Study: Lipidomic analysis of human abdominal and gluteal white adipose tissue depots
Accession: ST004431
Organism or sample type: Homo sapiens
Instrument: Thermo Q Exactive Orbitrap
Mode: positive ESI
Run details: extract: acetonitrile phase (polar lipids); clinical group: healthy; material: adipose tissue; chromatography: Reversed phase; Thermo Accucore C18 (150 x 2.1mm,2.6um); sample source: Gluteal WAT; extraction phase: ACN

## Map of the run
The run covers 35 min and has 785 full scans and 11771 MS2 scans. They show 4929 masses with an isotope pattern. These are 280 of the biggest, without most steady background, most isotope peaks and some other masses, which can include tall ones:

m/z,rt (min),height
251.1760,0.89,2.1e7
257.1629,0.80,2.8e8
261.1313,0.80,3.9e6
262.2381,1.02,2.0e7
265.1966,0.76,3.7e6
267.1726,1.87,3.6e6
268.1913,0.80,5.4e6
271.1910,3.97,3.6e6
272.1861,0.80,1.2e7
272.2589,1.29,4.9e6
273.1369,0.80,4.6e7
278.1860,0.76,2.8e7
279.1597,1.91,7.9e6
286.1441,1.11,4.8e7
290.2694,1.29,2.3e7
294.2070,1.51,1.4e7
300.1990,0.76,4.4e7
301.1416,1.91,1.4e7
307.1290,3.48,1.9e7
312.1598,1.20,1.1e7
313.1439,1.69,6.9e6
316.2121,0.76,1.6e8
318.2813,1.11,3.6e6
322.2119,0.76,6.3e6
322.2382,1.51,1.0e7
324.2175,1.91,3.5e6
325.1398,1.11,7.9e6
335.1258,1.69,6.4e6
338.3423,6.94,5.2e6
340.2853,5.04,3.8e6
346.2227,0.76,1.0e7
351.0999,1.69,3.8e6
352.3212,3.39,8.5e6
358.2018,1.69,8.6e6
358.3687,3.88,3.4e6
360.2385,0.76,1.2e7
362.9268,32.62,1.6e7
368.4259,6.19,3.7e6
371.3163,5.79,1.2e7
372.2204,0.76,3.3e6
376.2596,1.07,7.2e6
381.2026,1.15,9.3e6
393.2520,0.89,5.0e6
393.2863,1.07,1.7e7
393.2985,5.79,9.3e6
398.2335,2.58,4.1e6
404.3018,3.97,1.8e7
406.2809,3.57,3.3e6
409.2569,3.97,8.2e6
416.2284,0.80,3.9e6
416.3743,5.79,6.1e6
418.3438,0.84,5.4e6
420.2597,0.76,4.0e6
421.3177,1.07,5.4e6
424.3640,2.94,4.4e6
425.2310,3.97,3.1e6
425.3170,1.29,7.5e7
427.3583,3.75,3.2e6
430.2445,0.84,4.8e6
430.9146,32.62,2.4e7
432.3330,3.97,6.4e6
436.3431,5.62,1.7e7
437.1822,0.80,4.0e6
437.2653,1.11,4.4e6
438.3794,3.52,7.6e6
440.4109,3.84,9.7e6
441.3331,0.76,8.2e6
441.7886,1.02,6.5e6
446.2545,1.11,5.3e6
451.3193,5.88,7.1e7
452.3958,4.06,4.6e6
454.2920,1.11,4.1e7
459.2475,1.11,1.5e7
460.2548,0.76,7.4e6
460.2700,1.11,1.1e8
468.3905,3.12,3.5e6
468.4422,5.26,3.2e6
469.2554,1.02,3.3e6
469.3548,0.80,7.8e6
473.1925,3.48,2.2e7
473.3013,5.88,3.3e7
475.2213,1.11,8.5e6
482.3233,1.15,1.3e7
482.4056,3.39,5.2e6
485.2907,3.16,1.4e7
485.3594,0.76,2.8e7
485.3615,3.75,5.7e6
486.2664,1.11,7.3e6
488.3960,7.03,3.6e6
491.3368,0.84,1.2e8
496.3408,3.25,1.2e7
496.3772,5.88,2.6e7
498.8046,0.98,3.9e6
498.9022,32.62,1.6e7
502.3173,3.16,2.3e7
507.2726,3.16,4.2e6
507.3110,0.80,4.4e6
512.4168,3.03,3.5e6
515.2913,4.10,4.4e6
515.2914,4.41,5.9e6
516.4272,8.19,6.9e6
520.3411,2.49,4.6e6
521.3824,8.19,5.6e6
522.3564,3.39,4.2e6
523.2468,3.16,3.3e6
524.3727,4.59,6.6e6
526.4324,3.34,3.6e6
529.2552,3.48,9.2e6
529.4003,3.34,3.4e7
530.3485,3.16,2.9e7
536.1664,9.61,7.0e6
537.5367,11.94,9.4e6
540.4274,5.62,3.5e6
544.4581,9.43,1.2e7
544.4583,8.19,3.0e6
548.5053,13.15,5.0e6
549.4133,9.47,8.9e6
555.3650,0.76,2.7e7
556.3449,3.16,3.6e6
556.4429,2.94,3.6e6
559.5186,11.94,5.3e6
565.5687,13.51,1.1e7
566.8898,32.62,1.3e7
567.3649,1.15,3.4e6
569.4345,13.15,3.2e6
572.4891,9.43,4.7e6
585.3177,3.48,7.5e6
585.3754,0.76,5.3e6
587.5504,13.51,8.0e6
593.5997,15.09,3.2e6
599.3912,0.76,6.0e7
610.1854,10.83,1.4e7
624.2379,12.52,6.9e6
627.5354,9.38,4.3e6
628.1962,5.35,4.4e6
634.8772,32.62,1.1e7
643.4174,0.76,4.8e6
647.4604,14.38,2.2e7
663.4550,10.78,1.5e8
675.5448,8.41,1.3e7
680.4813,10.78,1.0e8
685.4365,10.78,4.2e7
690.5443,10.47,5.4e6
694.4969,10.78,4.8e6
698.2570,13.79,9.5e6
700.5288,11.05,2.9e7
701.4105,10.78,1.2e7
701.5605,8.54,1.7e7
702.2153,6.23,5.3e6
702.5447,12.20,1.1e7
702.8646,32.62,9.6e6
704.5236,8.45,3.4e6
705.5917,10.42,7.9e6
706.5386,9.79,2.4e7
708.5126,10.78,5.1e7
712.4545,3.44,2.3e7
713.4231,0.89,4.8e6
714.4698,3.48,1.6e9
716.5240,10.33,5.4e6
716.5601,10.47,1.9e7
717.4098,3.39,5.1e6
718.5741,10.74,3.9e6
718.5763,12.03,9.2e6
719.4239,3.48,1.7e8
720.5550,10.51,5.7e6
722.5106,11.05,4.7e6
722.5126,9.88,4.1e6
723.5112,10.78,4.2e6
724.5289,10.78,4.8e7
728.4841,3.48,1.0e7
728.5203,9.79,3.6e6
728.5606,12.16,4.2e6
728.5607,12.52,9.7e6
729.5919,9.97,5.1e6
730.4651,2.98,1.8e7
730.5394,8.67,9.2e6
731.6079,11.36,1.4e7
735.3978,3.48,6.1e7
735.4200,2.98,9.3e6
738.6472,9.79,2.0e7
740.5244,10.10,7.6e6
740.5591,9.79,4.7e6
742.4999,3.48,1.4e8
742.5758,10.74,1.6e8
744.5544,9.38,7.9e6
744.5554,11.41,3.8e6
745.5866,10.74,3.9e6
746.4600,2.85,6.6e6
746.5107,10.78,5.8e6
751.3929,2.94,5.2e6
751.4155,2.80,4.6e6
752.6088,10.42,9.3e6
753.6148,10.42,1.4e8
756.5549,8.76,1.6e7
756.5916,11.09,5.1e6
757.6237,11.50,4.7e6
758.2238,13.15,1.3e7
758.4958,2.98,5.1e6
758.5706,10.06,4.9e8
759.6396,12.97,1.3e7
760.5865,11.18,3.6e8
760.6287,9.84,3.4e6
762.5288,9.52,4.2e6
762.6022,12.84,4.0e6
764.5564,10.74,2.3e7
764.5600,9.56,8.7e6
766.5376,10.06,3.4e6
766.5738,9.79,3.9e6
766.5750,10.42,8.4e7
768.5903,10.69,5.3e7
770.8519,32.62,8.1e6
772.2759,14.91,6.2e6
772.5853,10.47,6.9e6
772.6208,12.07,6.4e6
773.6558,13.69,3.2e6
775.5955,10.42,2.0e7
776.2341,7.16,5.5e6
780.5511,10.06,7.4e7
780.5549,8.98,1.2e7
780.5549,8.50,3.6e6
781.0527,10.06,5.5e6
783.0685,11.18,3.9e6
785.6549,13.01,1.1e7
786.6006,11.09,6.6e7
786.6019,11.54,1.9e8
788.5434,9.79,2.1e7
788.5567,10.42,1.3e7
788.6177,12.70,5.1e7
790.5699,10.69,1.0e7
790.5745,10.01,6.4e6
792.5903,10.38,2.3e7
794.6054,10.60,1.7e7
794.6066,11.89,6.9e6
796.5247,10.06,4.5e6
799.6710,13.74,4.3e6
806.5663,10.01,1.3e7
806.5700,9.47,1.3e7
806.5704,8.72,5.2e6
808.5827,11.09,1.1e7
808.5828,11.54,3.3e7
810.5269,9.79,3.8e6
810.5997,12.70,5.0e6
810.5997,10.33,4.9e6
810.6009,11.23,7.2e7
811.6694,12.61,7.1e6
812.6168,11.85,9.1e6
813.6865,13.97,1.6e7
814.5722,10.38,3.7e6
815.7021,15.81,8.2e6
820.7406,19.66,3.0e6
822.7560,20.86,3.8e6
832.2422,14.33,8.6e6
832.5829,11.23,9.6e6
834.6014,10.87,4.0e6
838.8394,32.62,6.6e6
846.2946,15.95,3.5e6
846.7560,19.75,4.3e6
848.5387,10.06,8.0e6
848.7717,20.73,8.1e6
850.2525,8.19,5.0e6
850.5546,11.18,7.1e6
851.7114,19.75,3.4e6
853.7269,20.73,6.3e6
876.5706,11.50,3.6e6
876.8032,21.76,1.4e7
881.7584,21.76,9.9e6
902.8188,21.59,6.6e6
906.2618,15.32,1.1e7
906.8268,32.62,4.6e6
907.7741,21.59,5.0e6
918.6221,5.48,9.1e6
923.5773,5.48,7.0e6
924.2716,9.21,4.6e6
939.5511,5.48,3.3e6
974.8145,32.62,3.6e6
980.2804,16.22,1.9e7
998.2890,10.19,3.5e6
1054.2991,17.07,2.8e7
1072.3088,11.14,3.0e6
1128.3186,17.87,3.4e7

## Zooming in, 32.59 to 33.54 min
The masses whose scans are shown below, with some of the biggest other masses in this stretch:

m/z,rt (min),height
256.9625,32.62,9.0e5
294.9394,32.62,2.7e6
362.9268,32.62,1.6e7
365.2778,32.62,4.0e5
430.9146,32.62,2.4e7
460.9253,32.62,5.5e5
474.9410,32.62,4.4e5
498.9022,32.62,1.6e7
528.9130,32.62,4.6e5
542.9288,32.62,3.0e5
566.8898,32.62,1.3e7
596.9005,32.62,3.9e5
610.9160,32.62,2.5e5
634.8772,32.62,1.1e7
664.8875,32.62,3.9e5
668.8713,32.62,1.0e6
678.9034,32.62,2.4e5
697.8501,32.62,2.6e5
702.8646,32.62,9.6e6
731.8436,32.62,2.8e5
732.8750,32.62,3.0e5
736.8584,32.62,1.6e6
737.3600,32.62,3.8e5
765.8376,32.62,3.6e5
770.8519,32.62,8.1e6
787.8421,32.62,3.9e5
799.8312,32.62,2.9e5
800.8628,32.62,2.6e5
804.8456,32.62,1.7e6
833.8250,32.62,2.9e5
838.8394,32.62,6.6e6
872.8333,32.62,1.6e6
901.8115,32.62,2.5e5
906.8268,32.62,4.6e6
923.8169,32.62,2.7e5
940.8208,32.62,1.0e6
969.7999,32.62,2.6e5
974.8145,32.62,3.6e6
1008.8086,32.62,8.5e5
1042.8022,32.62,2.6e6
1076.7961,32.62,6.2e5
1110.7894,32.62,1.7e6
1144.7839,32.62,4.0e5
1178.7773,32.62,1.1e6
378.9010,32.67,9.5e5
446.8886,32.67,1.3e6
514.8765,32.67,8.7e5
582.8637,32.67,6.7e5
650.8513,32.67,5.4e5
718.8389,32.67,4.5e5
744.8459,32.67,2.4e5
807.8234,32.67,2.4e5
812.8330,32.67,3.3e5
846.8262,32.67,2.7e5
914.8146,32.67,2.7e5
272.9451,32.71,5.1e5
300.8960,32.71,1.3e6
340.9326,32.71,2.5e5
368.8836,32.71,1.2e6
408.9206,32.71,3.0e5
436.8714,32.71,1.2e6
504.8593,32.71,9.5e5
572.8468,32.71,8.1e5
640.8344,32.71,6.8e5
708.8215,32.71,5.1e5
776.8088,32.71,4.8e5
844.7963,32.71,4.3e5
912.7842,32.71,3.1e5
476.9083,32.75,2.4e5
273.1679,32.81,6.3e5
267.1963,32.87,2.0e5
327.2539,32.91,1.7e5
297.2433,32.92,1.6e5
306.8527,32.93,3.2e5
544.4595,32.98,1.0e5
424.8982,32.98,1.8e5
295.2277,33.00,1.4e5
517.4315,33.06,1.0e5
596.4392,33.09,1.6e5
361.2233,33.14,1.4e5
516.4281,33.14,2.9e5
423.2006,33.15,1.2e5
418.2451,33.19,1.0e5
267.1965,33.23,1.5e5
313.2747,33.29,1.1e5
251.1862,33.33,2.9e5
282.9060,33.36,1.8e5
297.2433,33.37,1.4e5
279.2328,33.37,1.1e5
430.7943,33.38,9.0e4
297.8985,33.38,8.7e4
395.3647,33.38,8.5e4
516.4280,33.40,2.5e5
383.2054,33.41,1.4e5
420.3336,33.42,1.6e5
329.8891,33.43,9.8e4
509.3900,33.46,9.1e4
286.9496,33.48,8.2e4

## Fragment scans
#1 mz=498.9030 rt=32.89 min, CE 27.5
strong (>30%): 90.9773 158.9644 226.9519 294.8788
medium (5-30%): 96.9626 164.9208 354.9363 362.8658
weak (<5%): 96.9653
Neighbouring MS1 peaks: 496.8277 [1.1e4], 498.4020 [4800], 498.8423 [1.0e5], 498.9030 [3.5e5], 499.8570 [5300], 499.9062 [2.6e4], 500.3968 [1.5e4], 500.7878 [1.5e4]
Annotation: Likely salt cluster ion. (p = 0.80)

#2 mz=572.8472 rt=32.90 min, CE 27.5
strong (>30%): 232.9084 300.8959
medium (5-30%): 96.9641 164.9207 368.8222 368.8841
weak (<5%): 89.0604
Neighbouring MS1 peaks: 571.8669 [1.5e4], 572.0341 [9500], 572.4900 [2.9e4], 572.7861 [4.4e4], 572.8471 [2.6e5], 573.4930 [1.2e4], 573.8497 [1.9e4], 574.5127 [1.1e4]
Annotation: Likely inorganic or metal-containing ion. (p = 0.80)

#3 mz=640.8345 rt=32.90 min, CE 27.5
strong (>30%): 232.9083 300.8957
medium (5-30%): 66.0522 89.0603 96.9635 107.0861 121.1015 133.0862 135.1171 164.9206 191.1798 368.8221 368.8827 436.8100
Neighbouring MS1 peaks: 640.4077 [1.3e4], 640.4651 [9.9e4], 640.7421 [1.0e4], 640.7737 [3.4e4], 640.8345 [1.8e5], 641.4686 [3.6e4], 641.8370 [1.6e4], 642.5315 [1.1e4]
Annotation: Low-mass fragments fit 135.1171 C10H15+, 133.0862 C6H13O3+, 121.1015 C9H13+, 107.0861 C8H11+, 89.0603 C4H9O2+. Often a marker: 133.0862 (polyethylene glycol unit), 89.0603 (polyethylene glycol unit); isomers are possible.

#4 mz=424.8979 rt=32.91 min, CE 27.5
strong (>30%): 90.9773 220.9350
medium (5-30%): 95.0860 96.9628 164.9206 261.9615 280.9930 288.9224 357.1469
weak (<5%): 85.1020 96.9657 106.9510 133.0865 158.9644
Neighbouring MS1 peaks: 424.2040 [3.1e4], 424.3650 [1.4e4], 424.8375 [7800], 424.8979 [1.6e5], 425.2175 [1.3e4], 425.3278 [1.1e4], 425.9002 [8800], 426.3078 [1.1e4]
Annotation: Likely inorganic or metal-containing ion. A better scan would help confirm this. (p = 0.78)

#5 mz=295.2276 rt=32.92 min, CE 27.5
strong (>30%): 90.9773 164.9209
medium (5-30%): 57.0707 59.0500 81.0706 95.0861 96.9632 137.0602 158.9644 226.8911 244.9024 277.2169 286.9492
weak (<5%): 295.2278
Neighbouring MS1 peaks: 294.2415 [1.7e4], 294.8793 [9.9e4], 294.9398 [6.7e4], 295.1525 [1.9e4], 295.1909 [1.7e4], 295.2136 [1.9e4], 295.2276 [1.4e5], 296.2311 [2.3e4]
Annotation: Tentative composition C18H31O3+. Some main peaks are unassigned, so the spectrum may be mixed. The spectrum may be mixed.

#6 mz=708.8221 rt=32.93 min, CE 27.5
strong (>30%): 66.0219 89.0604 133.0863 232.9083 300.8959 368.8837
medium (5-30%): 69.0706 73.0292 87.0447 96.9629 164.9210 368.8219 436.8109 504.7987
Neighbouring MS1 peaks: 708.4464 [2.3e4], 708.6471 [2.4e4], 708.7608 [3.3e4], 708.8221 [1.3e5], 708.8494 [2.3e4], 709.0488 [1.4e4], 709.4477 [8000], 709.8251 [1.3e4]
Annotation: Low-mass fragments fit 133.0863 C6H13O3+, 89.0604 C4H9O2+, 87.0447 C4H7O2+, 73.0292 C3H5O2+, 69.0706 C5H9+. Often a marker: 133.0863 (polyethylene glycol unit), 89.0604 (polyethylene glycol unit); isomers are possible.

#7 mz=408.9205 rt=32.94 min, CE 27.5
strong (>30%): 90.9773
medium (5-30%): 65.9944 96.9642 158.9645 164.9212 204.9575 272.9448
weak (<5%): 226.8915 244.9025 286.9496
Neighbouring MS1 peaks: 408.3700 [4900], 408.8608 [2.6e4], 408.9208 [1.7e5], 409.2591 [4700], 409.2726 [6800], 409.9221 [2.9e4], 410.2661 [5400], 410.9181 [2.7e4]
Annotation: Likely inorganic or metal-containing ion. (p = 0.80)

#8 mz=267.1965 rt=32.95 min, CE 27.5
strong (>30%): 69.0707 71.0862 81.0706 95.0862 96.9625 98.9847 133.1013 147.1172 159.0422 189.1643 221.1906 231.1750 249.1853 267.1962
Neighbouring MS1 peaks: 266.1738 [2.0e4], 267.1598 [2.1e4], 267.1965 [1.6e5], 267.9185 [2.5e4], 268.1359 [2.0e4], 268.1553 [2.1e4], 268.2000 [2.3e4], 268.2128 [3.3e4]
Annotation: Tentative composition C16H27O3+. (p = 0.78).
Assigned peaks:
- 69.0707 C5H9+ loss of C11H18O3
- 71.0862 C5H11+ loss of C11H16O3
- 81.0706 C6H9+ loss of C10H18O3
- 95.0862 C7H11+ loss of C9H16O3
- 133.1013 C10H13+ loss of C6H14O3
- 147.1172 C11H15+ loss of C5H12O3
- 189.1643 C14H21+ loss of C2H6O3
- 221.1906 C15H25O+ loss of CH2O2
- 231.1750 C16H23O+ loss of 2 H2O
- 249.1853 C16H25O2+ loss of H2O
- 267.1962 precursor

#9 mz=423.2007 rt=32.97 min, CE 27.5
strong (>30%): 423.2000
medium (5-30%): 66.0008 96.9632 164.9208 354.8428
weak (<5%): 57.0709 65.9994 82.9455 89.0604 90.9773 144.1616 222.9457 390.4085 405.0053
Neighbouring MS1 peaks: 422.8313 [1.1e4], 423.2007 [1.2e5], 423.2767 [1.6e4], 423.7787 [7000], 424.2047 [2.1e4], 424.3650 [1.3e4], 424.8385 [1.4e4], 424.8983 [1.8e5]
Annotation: Composition C20H32NaO8+; not identified further. Another ion of the same compound would help confirm this.

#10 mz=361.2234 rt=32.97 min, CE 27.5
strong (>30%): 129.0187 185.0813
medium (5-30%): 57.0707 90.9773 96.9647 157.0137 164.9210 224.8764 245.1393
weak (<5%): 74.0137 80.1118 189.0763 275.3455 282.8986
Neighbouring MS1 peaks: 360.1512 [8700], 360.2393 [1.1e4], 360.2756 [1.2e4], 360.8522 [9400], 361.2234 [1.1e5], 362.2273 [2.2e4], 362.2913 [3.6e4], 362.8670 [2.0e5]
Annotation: Tentatively Tributyl citrate, CCCCOC(=O)CC(O)(CC(=O)OCCCC)C(=O)OCCCC (C18H32O7, [M+H]+). (p = 0.63). Likely class: Carboxylic acids and derivatives. A better scan would help confirm this.
Ranked candidates for C18H32O7 [M+H]+:
- Tributyl citrate, CCCCOC(=O)CC(O)(CC(=O)OCCCC)C(=O)OCCCC: 63%
- dibutyl 2-(1-butylperoxyethenyl)-2-hydroxybutanedioate, C=C(OOCCCC)C(O)(CC(=O)OCCCC)C(=O)OCCCC: 7%
- tris(2-methylpropyl) 2-hydroxypropane-1,2,3-tricarboxylate, CC(C)COC(=O)CC(O)(CC(=O)OCC(C)C)C(=O)OCC(C)C: 6%
- CCCCOC(=O)CC(CCCC)(OCC(=O)O)C(=O)OCCCC: 4%
- something else: 20%
Assigned peaks:
- 57.0707 C4H9+
- 129.0187 C5H5O4+
- 157.0137 C6H5O5+
- 185.0813 C9H13O4+ loss of C9H20O3
- 189.0763 C8H13O5+ loss of C10H20O2
- 245.1393 C12H21O5+ loss of C6H12O2

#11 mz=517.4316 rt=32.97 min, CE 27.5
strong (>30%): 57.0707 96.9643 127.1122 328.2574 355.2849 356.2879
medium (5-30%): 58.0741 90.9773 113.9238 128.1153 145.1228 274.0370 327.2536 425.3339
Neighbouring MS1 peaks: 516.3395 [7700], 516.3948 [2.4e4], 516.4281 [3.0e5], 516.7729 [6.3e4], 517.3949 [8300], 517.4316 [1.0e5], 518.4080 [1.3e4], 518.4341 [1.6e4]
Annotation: Composition C29H58NO6+; not identified further. What was isolated is the M+1 isotope of that ion.

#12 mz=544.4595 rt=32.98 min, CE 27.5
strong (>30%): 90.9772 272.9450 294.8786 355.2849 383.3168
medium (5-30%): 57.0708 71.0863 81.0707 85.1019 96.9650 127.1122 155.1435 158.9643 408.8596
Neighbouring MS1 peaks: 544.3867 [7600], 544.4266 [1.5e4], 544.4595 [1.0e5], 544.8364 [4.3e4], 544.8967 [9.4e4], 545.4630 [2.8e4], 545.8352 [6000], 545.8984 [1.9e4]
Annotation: Ion C31H62NO6+, likely [M+NH4]+ of C31H58O6; structure open. Some main peaks are unassigned, so the spectrum may be mixed. The spectrum may be mixed.

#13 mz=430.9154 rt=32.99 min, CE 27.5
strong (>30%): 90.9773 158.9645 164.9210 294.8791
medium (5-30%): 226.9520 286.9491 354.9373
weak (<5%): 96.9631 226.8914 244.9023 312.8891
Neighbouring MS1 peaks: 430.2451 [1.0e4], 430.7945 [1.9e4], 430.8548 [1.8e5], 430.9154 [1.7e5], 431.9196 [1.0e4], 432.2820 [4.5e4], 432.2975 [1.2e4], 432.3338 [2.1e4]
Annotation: Likely salt cluster ion. (p = 0.80) The spectrum may be mixed.

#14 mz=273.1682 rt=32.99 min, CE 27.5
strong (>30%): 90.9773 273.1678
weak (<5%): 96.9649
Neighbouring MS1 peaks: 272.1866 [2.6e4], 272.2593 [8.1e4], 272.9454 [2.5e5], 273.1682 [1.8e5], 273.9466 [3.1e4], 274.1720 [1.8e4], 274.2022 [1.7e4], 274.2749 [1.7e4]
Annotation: Composition C12H26NaO5+; not identified further. Another ion of the same compound would help confirm this. The spectrum may be mixed.

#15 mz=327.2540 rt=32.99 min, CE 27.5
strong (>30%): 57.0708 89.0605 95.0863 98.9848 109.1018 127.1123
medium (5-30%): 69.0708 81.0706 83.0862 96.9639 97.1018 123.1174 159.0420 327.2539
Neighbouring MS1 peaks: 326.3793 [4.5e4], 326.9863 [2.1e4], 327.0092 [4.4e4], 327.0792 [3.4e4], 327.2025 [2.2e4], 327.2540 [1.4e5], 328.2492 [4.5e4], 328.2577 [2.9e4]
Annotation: Tentative composition C19H35O4+. May be an in-source fragment. (p = 0.82) The spectrum may be mixed.
Assigned peaks:
- 57.0708 C4H9+
- 69.0708 C5H9+
- 81.0706 C6H9+
- 83.0862 C6H11+
- 95.0863 C7H11+
- 97.1018 C7H13+
- 109.1018 C8H13+
- 123.1174 C9H15+
- 127.1123 C8H15O+
- 327.2539 precursor

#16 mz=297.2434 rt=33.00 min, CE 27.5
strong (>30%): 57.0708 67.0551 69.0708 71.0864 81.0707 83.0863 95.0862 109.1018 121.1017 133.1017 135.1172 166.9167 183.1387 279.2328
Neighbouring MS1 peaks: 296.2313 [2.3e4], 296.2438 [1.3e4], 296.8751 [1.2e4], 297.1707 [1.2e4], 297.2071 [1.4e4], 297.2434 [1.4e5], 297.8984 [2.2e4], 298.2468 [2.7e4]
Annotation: Ion C18H33O3+, likely [M+H]+ of C18H32O3; structure open. (p = 0.85).
Assigned peaks:
- 57.0708 C4H9+
- 67.0551 C5H7+
- 69.0708 C5H9+
- 71.0864 C5H11+
- 81.0707 C6H9+
- 83.0863 C6H11+
- 95.0862 C7H11+
- 109.1018 C8H13+ loss of C10H20O3
- 121.1017 C9H13+ loss of C9H20O3
- 133.1017 C10H13+
- 135.1172 C10H15+ loss of C8H18O3
- 183.1387 C11H19O2+ loss of C7H14O
- 279.2328 C18H31O2+ loss of H2O

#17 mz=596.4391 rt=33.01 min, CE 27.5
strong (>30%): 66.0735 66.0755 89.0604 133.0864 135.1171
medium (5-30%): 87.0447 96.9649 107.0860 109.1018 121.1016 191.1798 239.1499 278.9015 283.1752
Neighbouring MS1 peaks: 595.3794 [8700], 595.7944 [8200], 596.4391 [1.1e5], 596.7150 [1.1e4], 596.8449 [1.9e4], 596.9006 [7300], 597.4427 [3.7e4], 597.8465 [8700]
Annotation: Low-mass fragments fit 135.1171 C10H15+, 133.0864 C6H13O3+, 121.1016 C9H13+, 109.1018 C8H13+, 107.0860 C8H11+, 89.0604 C4H9O2+, 87.0447 C4H7O2+. Often a marker: 133.0864 (polyethylene glycol unit), 89.0604 (polyethylene glycol unit); isomers are possible. Candidate ion formulas, none certain: C30H62NO10+, score 0.26.

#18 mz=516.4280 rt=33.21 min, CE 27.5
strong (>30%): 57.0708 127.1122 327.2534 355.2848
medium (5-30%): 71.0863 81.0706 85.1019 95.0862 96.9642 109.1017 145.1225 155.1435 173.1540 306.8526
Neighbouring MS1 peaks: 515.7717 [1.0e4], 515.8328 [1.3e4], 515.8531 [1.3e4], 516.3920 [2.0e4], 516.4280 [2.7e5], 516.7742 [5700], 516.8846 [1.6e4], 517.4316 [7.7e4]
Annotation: Ion C29H58NO6+, likely [M+NH4]+ of C29H54O6; structure open. (p = 0.99). Likely class: Glycerolipids.
Assigned peaks:
- 57.0708 C4H9+
- 71.0863 C5H11+
- 81.0706 C6H9+
- 85.1019 C6H13+
- 95.0862 C7H11+
- 109.1017 C8H13+
- 127.1122 C8H15O+
- 145.1225 C8H17O2+
- 155.1435 C10H19O+
- 173.1540 C10H21O2+
- 327.2534 C19H35O4+ loss of C10H23NO2
- 355.2848 C21H39O4+ loss of C8H19NO2

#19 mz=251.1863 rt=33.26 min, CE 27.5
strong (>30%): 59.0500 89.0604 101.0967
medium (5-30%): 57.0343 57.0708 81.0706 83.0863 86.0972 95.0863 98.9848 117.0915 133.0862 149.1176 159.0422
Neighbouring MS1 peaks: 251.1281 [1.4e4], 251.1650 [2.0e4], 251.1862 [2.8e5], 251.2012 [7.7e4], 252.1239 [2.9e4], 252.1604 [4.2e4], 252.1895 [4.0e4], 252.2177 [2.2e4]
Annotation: Ion C12H27O5+, likely [M+H]+ of C12H26O5; structure open. (p = 0.98).
Assigned peaks:
- 57.0343 C3H5O+
- 57.0708 C4H9+ loss of C8H18O5
- 59.0500 C3H7O+ loss of C9H20O4
- 81.0706 C6H9+
- 83.0863 C6H11+
- 89.0604 C4H9O2+ loss of C8H18O3
- 95.0863 C7H11+
- 101.0967 C6H13O+ loss of C6H14O4
- 117.0915 C6H13O2+ loss of C6H14O3
- 133.0862 C6H13O3+ loss of C6H14O2
- 149.1176 C7H17O3+ loss of C5H10O2

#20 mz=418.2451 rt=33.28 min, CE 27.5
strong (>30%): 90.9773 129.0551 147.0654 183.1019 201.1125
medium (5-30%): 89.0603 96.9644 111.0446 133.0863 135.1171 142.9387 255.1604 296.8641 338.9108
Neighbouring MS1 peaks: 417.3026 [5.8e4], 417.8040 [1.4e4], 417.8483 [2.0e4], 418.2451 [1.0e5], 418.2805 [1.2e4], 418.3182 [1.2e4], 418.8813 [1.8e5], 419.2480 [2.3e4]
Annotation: Composition C20H36NO8+; not identified further. (p = 0.99).
Assigned peaks:
- 89.0603 C4H9O2+
- 111.0446 C6H7O2+
- 129.0551 C6H9O3+
- 133.0863 C6H13O3+
- 135.1171 C10H15+
- 147.0654 C6H11O4+
- 183.1019 C10H15O3+
- 201.1125 C10H17O4+
- 255.1604 C14H23O4+ loss of C6H13NO4

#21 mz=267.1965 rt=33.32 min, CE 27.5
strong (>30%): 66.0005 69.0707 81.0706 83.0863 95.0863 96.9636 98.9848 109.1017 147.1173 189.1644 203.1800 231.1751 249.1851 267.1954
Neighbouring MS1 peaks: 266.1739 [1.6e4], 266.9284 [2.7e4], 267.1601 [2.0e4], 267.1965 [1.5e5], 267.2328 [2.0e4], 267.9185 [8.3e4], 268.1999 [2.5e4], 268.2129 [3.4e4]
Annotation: Composition C16H27O3+; not identified further. (p = 0.98).
Assigned peaks:
- 69.0707 C5H9+ loss of C11H18O3
- 81.0706 C6H9+ loss of C10H18O3
- 83.0863 C6H11+ loss of C10H16O3
- 95.0863 C7H11+ loss of C9H16O3
- 109.1017 C8H13+ loss of C8H14O3
- 147.1173 C11H15+ loss of C5H12O3
- 189.1644 C14H21+ loss of C2H6O3
- 203.1800 C15H23+ loss of CH2O2 + H2O
- 231.1751 C16H23O+ loss of 2 H2O
- 249.1851 C16H25O2+ loss of H2O
- 267.1954 precursor

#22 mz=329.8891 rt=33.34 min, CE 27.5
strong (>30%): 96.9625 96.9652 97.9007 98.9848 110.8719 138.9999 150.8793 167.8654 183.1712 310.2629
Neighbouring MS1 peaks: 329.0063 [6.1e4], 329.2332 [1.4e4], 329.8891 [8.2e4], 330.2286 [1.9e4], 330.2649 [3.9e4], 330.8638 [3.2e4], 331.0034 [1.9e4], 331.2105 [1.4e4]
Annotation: Likely inorganic or metal-containing ion. (p = 0.65) The spectrum may be mixed.

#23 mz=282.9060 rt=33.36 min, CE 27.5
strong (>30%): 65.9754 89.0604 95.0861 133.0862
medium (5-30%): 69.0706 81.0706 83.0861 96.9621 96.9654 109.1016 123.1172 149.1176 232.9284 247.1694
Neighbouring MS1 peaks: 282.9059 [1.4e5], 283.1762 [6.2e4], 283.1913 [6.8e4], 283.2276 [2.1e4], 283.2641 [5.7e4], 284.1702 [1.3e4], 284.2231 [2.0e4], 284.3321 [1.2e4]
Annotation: Low-mass fragments fit 81.0706 C6H9+, 69.0706 C5H9+. The spectrum may be mixed.

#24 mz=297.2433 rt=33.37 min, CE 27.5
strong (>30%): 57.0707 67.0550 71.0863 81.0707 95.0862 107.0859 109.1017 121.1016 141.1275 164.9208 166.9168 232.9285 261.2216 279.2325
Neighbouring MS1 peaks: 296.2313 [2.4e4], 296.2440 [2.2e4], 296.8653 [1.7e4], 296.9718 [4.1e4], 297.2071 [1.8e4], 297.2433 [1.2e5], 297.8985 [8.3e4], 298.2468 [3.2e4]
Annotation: Composition C18H33O3+; not identified further. (p = 1.00).
Assigned peaks:
- 57.0707 C4H9+
- 67.0550 C5H7+
- 71.0863 C5H11+
- 81.0707 C6H9+
- 95.0862 C7H11+
- 107.0859 C8H11+ loss of C10H22O3
- 109.1017 C8H13+ loss of C10H20O3
- 121.1016 C9H13+ loss of C9H20O3
- 141.1275 C9H17O+ loss of C9H16O2
- 261.2216 C18H29O+ loss of 2 H2O
- 279.2325 C18H31O2+ loss of H2O

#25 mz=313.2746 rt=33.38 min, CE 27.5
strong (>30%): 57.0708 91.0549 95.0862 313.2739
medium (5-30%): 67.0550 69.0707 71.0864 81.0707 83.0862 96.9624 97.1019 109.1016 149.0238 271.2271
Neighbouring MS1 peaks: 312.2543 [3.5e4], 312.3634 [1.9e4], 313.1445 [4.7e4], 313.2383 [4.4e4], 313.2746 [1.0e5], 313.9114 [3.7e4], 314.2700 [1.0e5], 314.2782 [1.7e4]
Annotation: Composition C19H37O3+; not identified further. May be an in-source fragment. (p = 1.00).
Assigned peaks:
- 57.0708 C4H9+
- 67.0550 C5H7+
- 69.0707 C5H9+
- 71.0864 C5H11+
- 81.0707 C6H9+
- 83.0862 C6H11+
- 91.0549 C7H7+
- 95.0862 C7H11+
- 97.1019 C7H13+
- 109.1016 C8H13+
- 271.2271 C16H31O3+ loss of C3H6
- 313.2739 precursor

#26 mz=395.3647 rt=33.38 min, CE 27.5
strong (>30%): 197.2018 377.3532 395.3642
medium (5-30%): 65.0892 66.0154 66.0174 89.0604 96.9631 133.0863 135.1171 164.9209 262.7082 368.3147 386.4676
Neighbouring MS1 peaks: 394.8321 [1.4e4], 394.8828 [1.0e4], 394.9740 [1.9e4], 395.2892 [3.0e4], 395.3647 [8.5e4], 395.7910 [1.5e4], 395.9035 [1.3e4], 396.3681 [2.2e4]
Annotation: Tentative composition C24H47N2O2+. A better scan would help confirm this. (p = 0.70) The spectrum may be mixed.
Assigned peaks:
- 135.1171 C10H15+
- 197.2018 C12H25N2+ loss of C12H22O2
- 377.3532 C24H45N2O+ loss of H2O
- 395.3642 precursor

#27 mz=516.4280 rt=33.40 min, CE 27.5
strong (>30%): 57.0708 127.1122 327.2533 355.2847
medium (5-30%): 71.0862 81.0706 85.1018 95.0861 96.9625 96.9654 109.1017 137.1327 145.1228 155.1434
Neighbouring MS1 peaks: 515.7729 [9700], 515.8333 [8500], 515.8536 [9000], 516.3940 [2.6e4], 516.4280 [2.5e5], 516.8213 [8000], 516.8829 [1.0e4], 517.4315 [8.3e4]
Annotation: Ion C29H58NO6+, likely [M+NH4]+ of C29H54O6; structure open. (p = 0.99). Likely class: Glycerolipids.
Assigned peaks:
- 57.0708 C4H9+
- 71.0862 C5H11+
- 81.0706 C6H9+
- 85.1018 C6H13+
- 95.0861 C7H11+
- 109.1017 C8H13+
- 127.1122 C8H15O+
- 137.1327 C10H17+
- 145.1228 C8H17O2+
- 155.1434 C10H19O+
- 327.2533 C19H35O4+ loss of C10H23NO2
- 355.2847 C21H39O4+ loss of C8H19NO2

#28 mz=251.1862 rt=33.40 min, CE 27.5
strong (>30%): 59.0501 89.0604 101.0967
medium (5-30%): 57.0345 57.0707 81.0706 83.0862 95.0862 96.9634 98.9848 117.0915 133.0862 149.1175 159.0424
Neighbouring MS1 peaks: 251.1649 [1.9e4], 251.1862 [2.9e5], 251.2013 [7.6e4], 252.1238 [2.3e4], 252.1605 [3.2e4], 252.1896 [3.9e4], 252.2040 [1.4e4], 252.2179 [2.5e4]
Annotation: Ion C12H27O5+, likely [M+H]+ of C12H26O5; structure open. (p = 0.98).
Assigned peaks:
- 57.0345 C3H5O+
- 57.0707 C4H9+ loss of C8H18O5
- 59.0501 C3H7O+ loss of C9H20O4
- 81.0706 C6H9+
- 83.0862 C6H11+
- 89.0604 C4H9O2+ loss of C8H18O3
- 95.0862 C7H11+
- 101.0967 C6H13O+ loss of C6H14O4
- 117.0915 C6H13O2+ loss of C6H14O3
- 133.0862 C6H13O3+ loss of C6H14O2
- 149.1175 C7H17O3+ loss of C5H10O2

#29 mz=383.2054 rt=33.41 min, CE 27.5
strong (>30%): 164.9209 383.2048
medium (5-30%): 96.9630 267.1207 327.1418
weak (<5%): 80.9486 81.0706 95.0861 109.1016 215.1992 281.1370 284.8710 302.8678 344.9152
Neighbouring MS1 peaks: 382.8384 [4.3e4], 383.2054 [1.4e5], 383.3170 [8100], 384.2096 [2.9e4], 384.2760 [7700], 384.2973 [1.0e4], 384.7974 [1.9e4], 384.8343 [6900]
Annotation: Composition C18H32NaO7+; not identified further.

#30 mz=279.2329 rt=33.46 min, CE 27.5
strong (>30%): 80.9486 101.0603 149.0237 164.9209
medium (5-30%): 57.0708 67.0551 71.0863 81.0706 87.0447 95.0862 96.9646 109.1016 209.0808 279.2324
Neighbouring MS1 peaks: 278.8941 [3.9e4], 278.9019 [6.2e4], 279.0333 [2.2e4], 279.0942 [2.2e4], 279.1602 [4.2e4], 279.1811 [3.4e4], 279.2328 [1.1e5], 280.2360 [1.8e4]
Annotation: Tentative composition C18H31O2+. Some main peaks are unassigned, so the spectrum may be mixed. The spectrum may be mixed.

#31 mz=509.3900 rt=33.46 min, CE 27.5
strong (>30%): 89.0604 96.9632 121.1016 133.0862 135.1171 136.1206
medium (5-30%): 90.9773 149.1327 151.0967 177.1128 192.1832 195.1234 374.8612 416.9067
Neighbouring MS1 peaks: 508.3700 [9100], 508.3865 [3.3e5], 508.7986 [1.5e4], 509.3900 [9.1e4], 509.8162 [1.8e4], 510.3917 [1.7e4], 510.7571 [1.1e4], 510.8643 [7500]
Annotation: Ion C26H54NO8+, likely [M+NH4]+ of C26H50O8; structure open. What was isolated is the M+1 isotope of that ion. (p = 0.71)

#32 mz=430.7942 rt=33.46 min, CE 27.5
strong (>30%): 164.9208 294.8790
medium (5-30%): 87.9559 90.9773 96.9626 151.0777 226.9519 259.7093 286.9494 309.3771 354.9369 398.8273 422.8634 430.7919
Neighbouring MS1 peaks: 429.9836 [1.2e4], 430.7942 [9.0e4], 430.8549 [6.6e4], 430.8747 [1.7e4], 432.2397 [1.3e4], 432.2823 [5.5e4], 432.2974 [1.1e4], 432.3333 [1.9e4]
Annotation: Likely inorganic or metal-containing ion. (p = 0.80) The spectrum may be mixed.

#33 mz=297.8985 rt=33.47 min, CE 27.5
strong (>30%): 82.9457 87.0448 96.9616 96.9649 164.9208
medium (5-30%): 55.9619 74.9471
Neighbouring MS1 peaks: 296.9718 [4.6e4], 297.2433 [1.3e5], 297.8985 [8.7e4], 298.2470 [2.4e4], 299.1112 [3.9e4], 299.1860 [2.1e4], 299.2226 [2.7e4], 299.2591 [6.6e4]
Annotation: Likely inorganic or metal-containing ion. (p = 0.65) The spectrum may be mixed.

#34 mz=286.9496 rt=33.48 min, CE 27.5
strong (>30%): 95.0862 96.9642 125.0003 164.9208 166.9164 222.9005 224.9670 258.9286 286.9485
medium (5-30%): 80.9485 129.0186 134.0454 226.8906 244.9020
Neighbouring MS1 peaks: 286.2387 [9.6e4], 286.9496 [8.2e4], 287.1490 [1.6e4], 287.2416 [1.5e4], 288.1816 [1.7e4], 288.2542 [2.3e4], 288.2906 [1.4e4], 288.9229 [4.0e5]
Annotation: Likely inorganic or metal-containing ion. A better scan would help confirm this. (p = 0.78) The spectrum may be mixed.

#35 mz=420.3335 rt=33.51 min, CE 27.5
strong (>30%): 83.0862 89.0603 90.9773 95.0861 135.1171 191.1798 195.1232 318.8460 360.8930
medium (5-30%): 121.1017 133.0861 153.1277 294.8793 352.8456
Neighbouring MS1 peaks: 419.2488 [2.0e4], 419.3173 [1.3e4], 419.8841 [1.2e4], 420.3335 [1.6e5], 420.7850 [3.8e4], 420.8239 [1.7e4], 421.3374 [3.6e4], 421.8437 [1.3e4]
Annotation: Ion C22H46NO6+, likely [M+NH4]+ of C22H42O6; structure open. A better scan would help confirm this. (p = 0.85).
Assigned peaks:
- 83.0862 C6H11+
- 95.0861 C7H11+
- 121.1017 C9H13+
- 135.1171 C10H15+
- 153.1277 C10H17O+
- 191.1798 C14H23+
- 195.1232 C8H19O5+

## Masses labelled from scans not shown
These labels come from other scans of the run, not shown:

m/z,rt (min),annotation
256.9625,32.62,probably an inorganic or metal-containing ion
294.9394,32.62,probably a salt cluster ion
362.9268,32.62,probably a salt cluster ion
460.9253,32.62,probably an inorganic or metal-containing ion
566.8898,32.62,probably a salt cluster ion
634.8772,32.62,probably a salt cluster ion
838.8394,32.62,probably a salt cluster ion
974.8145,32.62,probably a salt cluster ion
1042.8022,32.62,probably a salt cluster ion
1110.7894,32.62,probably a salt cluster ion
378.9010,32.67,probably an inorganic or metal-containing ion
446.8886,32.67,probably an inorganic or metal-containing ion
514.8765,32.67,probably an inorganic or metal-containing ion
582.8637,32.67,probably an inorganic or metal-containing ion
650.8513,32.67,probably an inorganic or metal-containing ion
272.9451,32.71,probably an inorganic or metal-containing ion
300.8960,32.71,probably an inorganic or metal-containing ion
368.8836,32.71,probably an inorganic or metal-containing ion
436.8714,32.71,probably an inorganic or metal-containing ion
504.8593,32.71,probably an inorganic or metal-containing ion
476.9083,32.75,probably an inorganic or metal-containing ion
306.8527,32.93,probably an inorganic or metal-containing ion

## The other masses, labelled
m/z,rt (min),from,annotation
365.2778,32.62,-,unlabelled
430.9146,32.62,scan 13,probably a salt cluster ion
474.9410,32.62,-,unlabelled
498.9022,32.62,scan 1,probably a salt cluster ion
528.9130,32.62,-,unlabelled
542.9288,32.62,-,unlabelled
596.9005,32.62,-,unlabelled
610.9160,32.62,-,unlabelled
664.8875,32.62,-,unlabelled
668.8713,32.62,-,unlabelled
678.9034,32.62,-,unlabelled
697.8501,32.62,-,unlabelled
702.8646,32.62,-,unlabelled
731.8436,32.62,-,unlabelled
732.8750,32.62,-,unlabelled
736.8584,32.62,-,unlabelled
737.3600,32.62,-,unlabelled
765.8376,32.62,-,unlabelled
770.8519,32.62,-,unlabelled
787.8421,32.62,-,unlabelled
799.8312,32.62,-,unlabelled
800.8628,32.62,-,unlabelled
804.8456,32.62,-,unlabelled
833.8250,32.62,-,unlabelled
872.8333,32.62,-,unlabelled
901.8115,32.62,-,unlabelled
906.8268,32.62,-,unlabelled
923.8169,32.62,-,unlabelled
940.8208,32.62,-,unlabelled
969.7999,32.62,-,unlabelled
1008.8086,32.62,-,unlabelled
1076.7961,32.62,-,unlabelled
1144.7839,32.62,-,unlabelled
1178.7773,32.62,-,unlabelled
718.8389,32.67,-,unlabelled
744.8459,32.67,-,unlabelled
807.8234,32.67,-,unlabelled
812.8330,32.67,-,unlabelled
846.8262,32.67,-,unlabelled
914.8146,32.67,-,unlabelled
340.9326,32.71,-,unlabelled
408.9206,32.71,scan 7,probably an inorganic or metal-containing ion
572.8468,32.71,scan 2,probably an inorganic or metal-containing ion
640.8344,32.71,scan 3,unlabelled
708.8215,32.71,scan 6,unlabelled
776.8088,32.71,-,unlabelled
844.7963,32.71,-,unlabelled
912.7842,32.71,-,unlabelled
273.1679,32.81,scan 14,probably C12H26NaO5+ (the spectrum may be mixed)
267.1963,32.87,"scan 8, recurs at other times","tentatively C16H27O3+ (perhaps background, or a peak's tail)"
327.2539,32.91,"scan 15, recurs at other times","tentatively C19H35O4+ (the spectrum may be mixed) (perhaps background, or a peak's tail)"
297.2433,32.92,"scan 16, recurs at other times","probably C18H32O3 [M+H]+ (perhaps background, or a peak's tail)"
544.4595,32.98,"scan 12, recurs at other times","probably C31H58O6 [M+NH4]+ (the spectrum may be mixed) (perhaps background, or a peak's tail)"
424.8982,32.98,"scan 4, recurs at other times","probably an inorganic or metal-containing ion (perhaps background, or a peak's tail)"
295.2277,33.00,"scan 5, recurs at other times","tentatively C18H31O3+ (the spectrum may be mixed) (perhaps background, or a peak's tail)"
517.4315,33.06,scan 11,perhaps an isotope peak of C29H58NO6+
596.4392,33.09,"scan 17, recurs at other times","unlabelled (perhaps background, or a peak's tail)"
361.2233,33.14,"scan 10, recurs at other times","tentatively Tributyl citrate, C18H32O7 [M+H]+, usually a lab contaminant (perhaps background, or a peak's tail)"
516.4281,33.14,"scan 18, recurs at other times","probably C29H54O6 [M+NH4]+ (perhaps background, or a peak's tail)"
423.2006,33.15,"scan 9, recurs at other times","probably C20H32NaO8+ (perhaps background, or a peak's tail)"
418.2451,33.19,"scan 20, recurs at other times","C20H36NO8+ (perhaps background, or a peak's tail)"
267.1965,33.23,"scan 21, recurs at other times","C16H27O3+ (perhaps background, or a peak's tail)"
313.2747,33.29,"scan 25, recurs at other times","C19H37O3+ (perhaps background, or a peak's tail)"
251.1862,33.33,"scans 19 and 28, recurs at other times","probably C12H26O5 [M+H]+ (perhaps background, or a peak's tail)"
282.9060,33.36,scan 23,unlabelled
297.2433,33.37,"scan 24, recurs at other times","C18H33O3+ (perhaps background, or a peak's tail)"
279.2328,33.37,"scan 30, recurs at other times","tentatively C18H31O2+ (the spectrum may be mixed) (perhaps background, or a peak's tail)"
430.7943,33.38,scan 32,probably an inorganic or metal-containing ion
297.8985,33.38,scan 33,probably an inorganic or metal-containing ion
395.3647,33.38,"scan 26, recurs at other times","tentatively C24H47N2O2+ (the spectrum may be mixed) (perhaps background, or a peak's tail)"
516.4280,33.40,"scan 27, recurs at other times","probably C29H54O6 [M+NH4]+ (perhaps background, or a peak's tail)"
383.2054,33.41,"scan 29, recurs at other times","probably C18H32NaO7+ (perhaps background, or a peak's tail)"
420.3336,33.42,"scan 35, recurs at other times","probably C22H42O6 [M+NH4]+ (perhaps background, or a peak's tail)"
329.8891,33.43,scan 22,probably an inorganic or metal-containing ion
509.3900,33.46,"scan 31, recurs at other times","perhaps an isotope peak of C26H54NO8+ (perhaps background, or a peak's tail)"
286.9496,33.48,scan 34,probably an inorganic or metal-containing ion